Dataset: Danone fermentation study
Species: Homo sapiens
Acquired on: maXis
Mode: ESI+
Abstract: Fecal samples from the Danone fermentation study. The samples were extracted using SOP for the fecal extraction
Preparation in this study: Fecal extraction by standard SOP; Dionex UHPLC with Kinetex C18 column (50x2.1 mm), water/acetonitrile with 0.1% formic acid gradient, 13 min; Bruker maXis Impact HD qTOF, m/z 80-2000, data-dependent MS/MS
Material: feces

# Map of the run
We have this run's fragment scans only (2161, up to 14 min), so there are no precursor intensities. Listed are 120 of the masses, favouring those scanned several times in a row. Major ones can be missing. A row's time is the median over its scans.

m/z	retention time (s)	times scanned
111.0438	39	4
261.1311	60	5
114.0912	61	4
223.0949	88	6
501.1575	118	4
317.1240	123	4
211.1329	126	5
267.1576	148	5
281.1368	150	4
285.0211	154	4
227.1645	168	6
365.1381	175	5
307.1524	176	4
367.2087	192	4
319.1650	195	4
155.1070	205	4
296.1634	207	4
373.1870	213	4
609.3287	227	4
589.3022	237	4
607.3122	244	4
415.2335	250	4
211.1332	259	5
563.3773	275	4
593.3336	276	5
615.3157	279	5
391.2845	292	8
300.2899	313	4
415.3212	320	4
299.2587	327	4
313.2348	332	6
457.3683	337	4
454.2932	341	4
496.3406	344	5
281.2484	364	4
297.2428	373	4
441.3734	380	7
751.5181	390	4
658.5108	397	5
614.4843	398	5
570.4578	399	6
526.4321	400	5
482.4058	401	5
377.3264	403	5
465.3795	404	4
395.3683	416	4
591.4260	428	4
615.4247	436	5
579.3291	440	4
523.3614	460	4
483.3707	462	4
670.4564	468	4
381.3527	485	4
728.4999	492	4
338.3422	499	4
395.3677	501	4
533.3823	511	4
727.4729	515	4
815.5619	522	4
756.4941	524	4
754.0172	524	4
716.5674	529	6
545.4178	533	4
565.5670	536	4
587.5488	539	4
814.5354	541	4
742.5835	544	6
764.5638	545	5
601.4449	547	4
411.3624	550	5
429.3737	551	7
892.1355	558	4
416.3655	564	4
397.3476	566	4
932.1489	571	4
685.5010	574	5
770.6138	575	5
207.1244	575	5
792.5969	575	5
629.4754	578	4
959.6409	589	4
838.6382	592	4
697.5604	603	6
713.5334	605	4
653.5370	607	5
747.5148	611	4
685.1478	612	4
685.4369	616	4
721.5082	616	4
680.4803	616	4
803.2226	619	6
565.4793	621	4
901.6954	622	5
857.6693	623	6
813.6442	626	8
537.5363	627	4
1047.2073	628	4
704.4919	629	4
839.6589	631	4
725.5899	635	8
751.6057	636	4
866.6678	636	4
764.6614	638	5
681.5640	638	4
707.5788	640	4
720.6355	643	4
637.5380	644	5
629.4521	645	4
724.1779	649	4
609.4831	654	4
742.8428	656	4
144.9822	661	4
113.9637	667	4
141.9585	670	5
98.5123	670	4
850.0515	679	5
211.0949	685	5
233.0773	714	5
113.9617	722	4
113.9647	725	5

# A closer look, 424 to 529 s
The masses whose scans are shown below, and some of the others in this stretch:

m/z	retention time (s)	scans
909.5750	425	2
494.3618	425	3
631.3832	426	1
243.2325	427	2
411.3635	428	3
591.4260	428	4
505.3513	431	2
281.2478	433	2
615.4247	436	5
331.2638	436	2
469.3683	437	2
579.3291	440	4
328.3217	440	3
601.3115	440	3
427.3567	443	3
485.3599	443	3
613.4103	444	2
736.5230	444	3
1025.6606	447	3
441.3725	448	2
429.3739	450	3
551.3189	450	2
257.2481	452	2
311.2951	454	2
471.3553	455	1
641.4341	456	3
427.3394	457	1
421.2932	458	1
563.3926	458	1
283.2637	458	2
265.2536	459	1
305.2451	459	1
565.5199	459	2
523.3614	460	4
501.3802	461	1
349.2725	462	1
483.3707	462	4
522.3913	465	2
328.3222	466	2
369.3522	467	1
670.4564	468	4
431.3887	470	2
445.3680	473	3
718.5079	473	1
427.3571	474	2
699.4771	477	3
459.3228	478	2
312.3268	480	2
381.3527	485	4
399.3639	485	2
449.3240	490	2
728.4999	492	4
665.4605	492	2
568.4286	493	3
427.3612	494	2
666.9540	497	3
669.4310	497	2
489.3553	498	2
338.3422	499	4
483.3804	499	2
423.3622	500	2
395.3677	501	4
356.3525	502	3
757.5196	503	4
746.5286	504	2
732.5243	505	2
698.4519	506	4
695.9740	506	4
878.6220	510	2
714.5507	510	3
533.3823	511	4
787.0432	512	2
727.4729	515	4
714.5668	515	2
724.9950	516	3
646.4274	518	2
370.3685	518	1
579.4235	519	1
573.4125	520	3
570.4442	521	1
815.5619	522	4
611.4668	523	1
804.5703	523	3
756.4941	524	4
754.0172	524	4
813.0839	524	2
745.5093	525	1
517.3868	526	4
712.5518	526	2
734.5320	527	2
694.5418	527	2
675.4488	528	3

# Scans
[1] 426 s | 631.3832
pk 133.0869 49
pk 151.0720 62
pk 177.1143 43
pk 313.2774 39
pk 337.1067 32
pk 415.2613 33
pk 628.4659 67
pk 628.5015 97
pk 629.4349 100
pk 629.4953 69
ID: Unknown.

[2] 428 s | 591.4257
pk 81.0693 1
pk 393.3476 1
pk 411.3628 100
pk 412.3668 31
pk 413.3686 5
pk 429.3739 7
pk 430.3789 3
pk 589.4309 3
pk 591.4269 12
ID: Ion C35H59O7+, likely [M+H]+ of C35H58O7; structure open. (p = 0.95).
Peaks:
- 411.3628 = C29H47O+
- 429.3739 = C29H49O2+
- 591.4269 = precursor
Candidates for C35H58O7 [M+H]+, with the chance of each:
- CCC(CCC(C)C1CCC2C3C(=O)C=C4CC(OC5OC(CO)C(O)C(O)C5O)CCC4(C)C3CCC12C)C(C)C, p=47%
- something else, p=53%

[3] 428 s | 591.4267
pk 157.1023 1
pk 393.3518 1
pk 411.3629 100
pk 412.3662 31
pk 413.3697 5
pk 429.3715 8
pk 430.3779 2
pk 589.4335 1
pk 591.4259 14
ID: Ion C35H59O7+, likely [M+H]+ of C35H58O7; structure open. (p = 0.95).
Peaks:
- 411.3629 = C29H47O+
- 429.3715 = C29H49O2+
- 591.4259 = precursor
Candidates for C35H58O7 [M+H]+, with the chance of each:
- CCC(CCC(C)C1CCC2C3C(=O)C=C4CC(OC5OC(CO)C(O)C(O)C5O)CCC4(C)C3CCC12C)C(C)C, p=47%
- something else, p=53%

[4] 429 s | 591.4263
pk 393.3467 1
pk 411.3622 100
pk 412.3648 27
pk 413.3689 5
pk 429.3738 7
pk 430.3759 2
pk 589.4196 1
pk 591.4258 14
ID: Ion C35H59O7+, likely [M+H]+ of C35H58O7; structure open. (p = 0.95).
Peaks:
- 411.3622 = C29H47O+
- 429.3738 = C29H49O2+
Candidates for C35H58O7 [M+H]+, with the chance of each:
- CCC(CCC(C)C1CCC2C3C(=O)C=C4CC(OC5OC(CO)C(O)C(O)C5O)CCC4(C)C3CCC12C)C(C)C, p=47%
- something else, p=53%

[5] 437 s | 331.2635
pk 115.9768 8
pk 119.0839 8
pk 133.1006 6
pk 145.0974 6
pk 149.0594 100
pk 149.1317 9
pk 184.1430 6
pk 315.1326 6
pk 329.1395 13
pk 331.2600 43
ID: Ion formula C22H35O2+; adduct and structure open. (p = 0.94).
Peaks:
- 133.1006 = C10H13+
- 149.0594 = C9H9O2+
- 331.2600 = precursor

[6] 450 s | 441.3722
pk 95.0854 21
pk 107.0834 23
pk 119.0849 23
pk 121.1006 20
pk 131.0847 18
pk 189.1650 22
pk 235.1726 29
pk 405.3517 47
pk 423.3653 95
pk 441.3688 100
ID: Neutral losses: 2 H2O to 405.3517. Low-mass fragments fit 95.0854 C7H11+.

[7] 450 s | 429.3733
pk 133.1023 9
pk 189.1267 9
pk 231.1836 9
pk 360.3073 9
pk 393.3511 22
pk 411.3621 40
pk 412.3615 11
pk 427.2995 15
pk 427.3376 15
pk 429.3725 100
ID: Ion formula C29H49O2+; adduct and structure open.

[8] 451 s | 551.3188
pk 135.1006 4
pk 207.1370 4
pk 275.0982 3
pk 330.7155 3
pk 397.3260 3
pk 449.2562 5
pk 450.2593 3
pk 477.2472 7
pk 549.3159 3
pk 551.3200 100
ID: Ion formula probably C28H48NaO9+. Another ion of the same compound would help confirm this.

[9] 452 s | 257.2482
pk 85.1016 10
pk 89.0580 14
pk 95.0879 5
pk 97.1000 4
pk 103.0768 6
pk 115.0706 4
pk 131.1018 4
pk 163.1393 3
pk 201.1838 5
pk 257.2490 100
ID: Ion formula C16H33O2+; adduct and structure open.

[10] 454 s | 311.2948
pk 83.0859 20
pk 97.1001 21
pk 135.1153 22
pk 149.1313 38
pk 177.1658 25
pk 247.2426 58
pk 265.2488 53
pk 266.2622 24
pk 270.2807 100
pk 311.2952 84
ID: Ion formula C20H39O2+; adduct and structure open.

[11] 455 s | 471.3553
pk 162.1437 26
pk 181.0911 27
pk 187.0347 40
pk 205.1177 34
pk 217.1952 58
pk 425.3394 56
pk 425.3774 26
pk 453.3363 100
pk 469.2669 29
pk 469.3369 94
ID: Unassigned.

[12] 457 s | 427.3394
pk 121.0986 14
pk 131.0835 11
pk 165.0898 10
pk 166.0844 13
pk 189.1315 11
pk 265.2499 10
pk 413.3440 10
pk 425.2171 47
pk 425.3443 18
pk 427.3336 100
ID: Not annotated.

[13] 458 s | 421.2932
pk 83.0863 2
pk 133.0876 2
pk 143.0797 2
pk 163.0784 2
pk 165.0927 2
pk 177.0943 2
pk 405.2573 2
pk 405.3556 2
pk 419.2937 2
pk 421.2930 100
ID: Ion formula probably C23H42NaO5+. Another ion of the same compound would help confirm this.

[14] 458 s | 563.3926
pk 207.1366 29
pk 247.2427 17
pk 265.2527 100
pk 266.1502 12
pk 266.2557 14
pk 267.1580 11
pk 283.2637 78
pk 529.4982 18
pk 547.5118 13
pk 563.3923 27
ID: Ion formula probably C33H55O7+. This spectrum alone may not be enough to confirm it. (p = 0.55).
Peaks:
- 247.2427 = C18H31+
- 265.2527 = C18H33O+
- 283.2637 = C18H35O2+
- 563.3923 = precursor

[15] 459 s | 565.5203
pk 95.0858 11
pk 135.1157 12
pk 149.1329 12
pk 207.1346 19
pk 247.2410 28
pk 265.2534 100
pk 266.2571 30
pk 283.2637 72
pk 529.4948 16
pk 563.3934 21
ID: Ion formula C36H69O4+; adduct and structure open. (p = 1.00).
Peaks:
- 95.0858 = C7H11+
- 149.1329 = C11H17+
- 265.2534 = C18H33O+
- 283.2637 = C18H35O2+

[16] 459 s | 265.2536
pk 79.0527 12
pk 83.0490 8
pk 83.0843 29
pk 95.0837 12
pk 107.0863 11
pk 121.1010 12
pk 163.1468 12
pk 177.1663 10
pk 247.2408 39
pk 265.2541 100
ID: Ion formula C18H33O+; adduct and structure open. This scan alone may not settle the call.

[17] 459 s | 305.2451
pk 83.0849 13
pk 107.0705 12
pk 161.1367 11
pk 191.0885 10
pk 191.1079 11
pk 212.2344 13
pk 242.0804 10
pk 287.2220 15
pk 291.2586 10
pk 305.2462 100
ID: Ion formula C18H34NaO2+; adduct and structure open. Another ion of the same compound would help confirm this.

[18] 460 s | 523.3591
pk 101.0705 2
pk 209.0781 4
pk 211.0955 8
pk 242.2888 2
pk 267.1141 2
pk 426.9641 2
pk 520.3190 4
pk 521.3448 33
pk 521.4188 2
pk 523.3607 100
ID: Ion formula probably C28H52NaO7+. This scan alone may not settle the call.

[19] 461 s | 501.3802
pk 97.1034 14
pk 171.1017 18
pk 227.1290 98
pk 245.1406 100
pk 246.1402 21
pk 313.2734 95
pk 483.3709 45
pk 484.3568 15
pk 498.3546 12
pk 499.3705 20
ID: Ion formula C28H53O7+; adduct and structure open. (p = 1.00).
Peaks:
- 171.1017 = C9H15O3+
- 227.1290 = C12H19O4+
- 313.2734 = C19H37O3+
- 483.3709 = C28H51O6+

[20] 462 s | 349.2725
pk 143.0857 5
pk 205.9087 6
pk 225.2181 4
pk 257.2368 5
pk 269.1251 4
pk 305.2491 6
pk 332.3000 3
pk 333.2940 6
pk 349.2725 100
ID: Ion formula probably C22H37O3+. This scan alone may not settle the call.

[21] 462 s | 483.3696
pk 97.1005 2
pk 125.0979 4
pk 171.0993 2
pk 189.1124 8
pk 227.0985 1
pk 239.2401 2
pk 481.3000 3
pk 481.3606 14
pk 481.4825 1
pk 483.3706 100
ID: Not annotated.

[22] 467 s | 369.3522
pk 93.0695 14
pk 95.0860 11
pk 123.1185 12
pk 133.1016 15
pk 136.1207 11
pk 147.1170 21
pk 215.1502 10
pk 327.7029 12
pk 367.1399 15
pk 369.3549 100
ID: Low-mass fragments fit 147.1170 C11H15+, 133.1016 C10H13+, 95.0860 C7H11+, 93.0695 C7H9+.

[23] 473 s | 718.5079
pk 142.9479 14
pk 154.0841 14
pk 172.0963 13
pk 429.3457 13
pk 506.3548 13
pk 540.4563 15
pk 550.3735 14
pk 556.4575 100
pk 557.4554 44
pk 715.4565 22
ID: Neutral losses: C6H10O5 to 556.4575.

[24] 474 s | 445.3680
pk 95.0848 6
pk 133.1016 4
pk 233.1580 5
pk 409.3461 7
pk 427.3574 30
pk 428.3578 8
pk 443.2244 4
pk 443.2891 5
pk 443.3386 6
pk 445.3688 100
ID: Ion formula C29H49O3+; adduct and structure open. (p = 0.98).
Peaks:
- 95.0848 = C7H11+
- 133.1016 = C10H13+
- 409.3461 = C29H45O+
- 427.3574 = C29H47O2+
- 445.3688 = precursor

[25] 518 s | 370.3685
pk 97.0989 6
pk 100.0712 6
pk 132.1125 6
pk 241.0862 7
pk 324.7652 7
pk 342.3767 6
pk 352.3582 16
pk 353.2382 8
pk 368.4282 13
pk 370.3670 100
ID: Ion formula C23H48NO2+; adduct and structure open.

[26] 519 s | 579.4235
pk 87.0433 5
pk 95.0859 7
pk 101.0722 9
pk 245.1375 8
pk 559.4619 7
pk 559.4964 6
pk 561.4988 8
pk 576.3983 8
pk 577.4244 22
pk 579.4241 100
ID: Low-mass fragments fit 95.0859 C7H11+.

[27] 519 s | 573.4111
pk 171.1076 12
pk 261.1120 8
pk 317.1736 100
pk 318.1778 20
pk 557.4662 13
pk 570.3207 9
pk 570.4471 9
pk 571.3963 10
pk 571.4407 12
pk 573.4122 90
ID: Ion formula probably C33H58NaO6+. This scan alone may not settle the call. (p = 0.76).
Peaks:
- 261.1120 = C15H17O4+
- 317.1736 = C17H26NaO4+
- 573.4122 = precursor

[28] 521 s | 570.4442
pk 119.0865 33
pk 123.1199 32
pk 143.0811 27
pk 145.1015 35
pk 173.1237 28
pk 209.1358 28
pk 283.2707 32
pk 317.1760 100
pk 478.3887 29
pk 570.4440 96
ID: Low-mass fragments fit 145.1015 C11H13+, 143.0811 C6H11N2O2+, 119.0865 C9H11+.

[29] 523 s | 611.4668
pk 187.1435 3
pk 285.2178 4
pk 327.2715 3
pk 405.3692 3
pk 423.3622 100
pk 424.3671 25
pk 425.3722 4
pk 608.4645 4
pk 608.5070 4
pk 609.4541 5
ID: Ion C39H63O5+, likely [M+H]+ of C39H62O5; structure open. (p = 0.81). Class: Prenol lipids. This scan alone may not settle the call.
Peaks:
- 423.3622 = C30H47O+

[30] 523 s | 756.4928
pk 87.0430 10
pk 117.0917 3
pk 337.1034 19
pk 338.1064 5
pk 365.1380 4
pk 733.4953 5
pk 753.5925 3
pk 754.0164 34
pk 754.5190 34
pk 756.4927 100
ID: Ion formula probably C40H70NO12+. This scan alone may not settle the call.

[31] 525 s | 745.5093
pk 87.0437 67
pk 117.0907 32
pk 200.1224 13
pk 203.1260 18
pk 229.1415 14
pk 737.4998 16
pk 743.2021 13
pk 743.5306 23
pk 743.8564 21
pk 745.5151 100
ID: Low-mass fragments fit 87.0437 C4H7O2+.

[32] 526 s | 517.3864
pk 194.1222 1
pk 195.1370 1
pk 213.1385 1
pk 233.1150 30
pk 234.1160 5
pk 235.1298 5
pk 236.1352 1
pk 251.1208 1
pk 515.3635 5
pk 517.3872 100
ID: Ion formula probably C30H54NaO5+. Another ion of the same compound would help confirm this. (p = 0.70).
Peaks:
- 233.1150 = C12H18NaO3+
- 235.1298 = C12H20NaO3+
- 517.3872 = precursor

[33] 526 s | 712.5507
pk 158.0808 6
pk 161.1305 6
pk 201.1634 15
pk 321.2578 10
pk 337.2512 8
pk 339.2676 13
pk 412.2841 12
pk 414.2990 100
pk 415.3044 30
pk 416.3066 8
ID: [M+H]+ of C44H73NO6; a weak lead is CCCCCC=CCC=CCCCCCCCC(=O)OC1CCC2(C)C(CCC3C2CC(O)C2(C)C(C(C)CCC(=O)NCC(=O)O)CCC32)C1 or something close to it. (p = 0.51). Class: Steroids and steroid derivatives. This scan alone may not settle the call.
Peaks:
- 158.0808 = C7H12NO3+
- 201.1634 = C15H21+
- 321.2578 = C24H33+
- 339.2676 = C24H35O+
- 412.2841 = C26H38NO3+
Candidates for C44H73NO6 [M+H]+, with the chance of each:
- CCCCCC=CCC=CCCCCCCCC(=O)OC1CCC2(C)C(CCC3C2CC(O)C2(C)C(C(C)CCC(=O)NCC(=O)O)CCC32)C1, p=35%
- CCCCCC=CCC=CCCCCCCCC(=O)OC1CCC2(C)C(C1)CC(O)C1C2CCC2(C)C(C(C)CCC(=O)NCC(=O)O)CCC12 (in silico), p=3%
- something else, p=62%

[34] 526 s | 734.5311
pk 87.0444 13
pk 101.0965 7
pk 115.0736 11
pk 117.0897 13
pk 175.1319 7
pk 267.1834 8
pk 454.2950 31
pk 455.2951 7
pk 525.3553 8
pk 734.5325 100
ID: Comes out with scan 33, and the two masses fit one molecule, C44H73NO6, as [M+H]+ there and [M+Na]+ here. Without that clue: Ion formula probably C41H72N3O8+. This scan alone may not settle the call. (p = 0.78).
Peaks:
- 87.0444 = C4H7O2+
- 101.0965 = C6H13O+
- 267.1834 = C15H25NO3+•
- 454.2950 = C25H42O7+•
- 525.3553 = C28H49N2O7+
- 734.5325 = precursor
Candidates for C41H71N3O8 [M+H]+, with the chance of each:
- CCCCCCCCOC(=O)CCC(C)C1CCC2C3C(OC(=O)CCN)CC4CC(OC(=O)CCN)CCC4(C)C3CC(OC(=O)CCN)C12C, p=35%
- CCCCCCCOC(=O)CCC(C)C1CCC2C3C(OC(=O)CCCN)CC4CC(OC(=O)CCN)CCC4(C)C3CC(OC(=O)CCN)C12C, p=3%
- something else, p=62%

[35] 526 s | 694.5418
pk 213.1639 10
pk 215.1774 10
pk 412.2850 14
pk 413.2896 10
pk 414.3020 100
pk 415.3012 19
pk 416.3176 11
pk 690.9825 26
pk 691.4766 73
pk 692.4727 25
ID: Ion formula probably C44H72NO5+.

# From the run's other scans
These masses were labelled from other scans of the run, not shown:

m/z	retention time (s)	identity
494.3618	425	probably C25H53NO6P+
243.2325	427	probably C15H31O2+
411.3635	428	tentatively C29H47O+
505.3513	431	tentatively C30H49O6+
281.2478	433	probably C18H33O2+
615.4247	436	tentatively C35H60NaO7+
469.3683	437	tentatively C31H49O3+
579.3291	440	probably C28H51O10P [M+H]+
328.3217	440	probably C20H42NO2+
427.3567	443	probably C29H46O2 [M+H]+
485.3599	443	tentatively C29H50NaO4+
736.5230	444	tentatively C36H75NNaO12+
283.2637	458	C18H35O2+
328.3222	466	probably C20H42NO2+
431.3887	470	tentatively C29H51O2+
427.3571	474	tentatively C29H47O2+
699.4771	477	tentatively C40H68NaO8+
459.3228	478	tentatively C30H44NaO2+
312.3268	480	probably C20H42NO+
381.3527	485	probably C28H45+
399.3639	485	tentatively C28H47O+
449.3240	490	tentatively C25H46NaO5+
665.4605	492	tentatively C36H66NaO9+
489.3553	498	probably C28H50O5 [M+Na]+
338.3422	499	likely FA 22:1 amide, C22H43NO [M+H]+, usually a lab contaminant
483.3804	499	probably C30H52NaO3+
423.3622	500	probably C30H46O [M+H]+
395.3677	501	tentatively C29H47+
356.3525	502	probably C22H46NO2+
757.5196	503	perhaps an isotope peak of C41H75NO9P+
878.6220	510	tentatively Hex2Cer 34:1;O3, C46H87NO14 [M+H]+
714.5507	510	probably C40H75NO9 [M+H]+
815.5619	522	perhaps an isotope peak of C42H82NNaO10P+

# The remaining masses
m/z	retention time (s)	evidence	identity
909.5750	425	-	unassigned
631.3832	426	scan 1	unassigned
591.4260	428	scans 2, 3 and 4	probably C35H58O7 [M+H]+
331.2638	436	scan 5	C22H35O2+
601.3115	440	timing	probably [M+Na]+ of the molecule that gives 579.3291 (C28H51O10P)
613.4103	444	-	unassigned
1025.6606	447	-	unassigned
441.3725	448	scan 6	unassigned
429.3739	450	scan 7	probably C29H49O2+
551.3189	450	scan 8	tentatively C28H48NaO9+
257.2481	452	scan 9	probably C16H33O2+
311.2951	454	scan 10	probably C20H39O2+
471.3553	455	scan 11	unassigned
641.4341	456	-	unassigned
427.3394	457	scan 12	unassigned
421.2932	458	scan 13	tentatively C23H42NaO5+
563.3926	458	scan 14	tentatively C33H55O7+
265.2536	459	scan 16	probably C18H33O+
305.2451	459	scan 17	probably C18H34NaO2+
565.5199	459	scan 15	C36H69O4+
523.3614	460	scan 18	tentatively C28H52NaO7+
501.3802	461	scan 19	C28H53O7+
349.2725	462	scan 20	tentatively C22H37O3+
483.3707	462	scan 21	unassigned
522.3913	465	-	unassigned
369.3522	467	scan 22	unassigned
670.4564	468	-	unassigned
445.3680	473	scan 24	C29H49O3+
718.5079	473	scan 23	unassigned
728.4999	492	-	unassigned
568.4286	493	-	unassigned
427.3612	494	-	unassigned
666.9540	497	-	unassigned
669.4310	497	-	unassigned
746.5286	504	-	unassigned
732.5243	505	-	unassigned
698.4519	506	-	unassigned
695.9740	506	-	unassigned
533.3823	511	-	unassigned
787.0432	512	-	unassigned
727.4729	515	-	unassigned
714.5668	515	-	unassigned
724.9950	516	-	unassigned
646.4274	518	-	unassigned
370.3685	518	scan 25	probably C23H48NO2+
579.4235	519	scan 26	unassigned
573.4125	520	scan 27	tentatively C33H58NaO6+
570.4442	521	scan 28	unassigned
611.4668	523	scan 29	probably C39H62O5 [M+H]+
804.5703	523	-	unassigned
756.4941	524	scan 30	tentatively C40H70NO12+
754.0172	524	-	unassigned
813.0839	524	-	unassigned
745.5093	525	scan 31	unassigned
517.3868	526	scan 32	tentatively C30H54NaO5+
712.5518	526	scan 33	tentatively CCCCCC=CCC=CCCCCCCCC(=O)OC1CCC2(C)C(CCC3C2CC(O)C2(C)C(C(C)CCC(=O)NCC(=O)O)CCC32)C1 or an isomer, C44H73NO6 [M+H]+
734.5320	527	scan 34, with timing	tentatively C41H72N3O8+, though it may just be [M+Na]+ of the molecule that gives 712.5518 (C44H73NO6)
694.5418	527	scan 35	tentatively C44H72NO5+
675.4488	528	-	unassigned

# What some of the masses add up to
- At 440 s, 2 masses probably come from one molecule, C28H51O10P: 579.3291 [M+H]+ and 601.3115 [M+Na]+.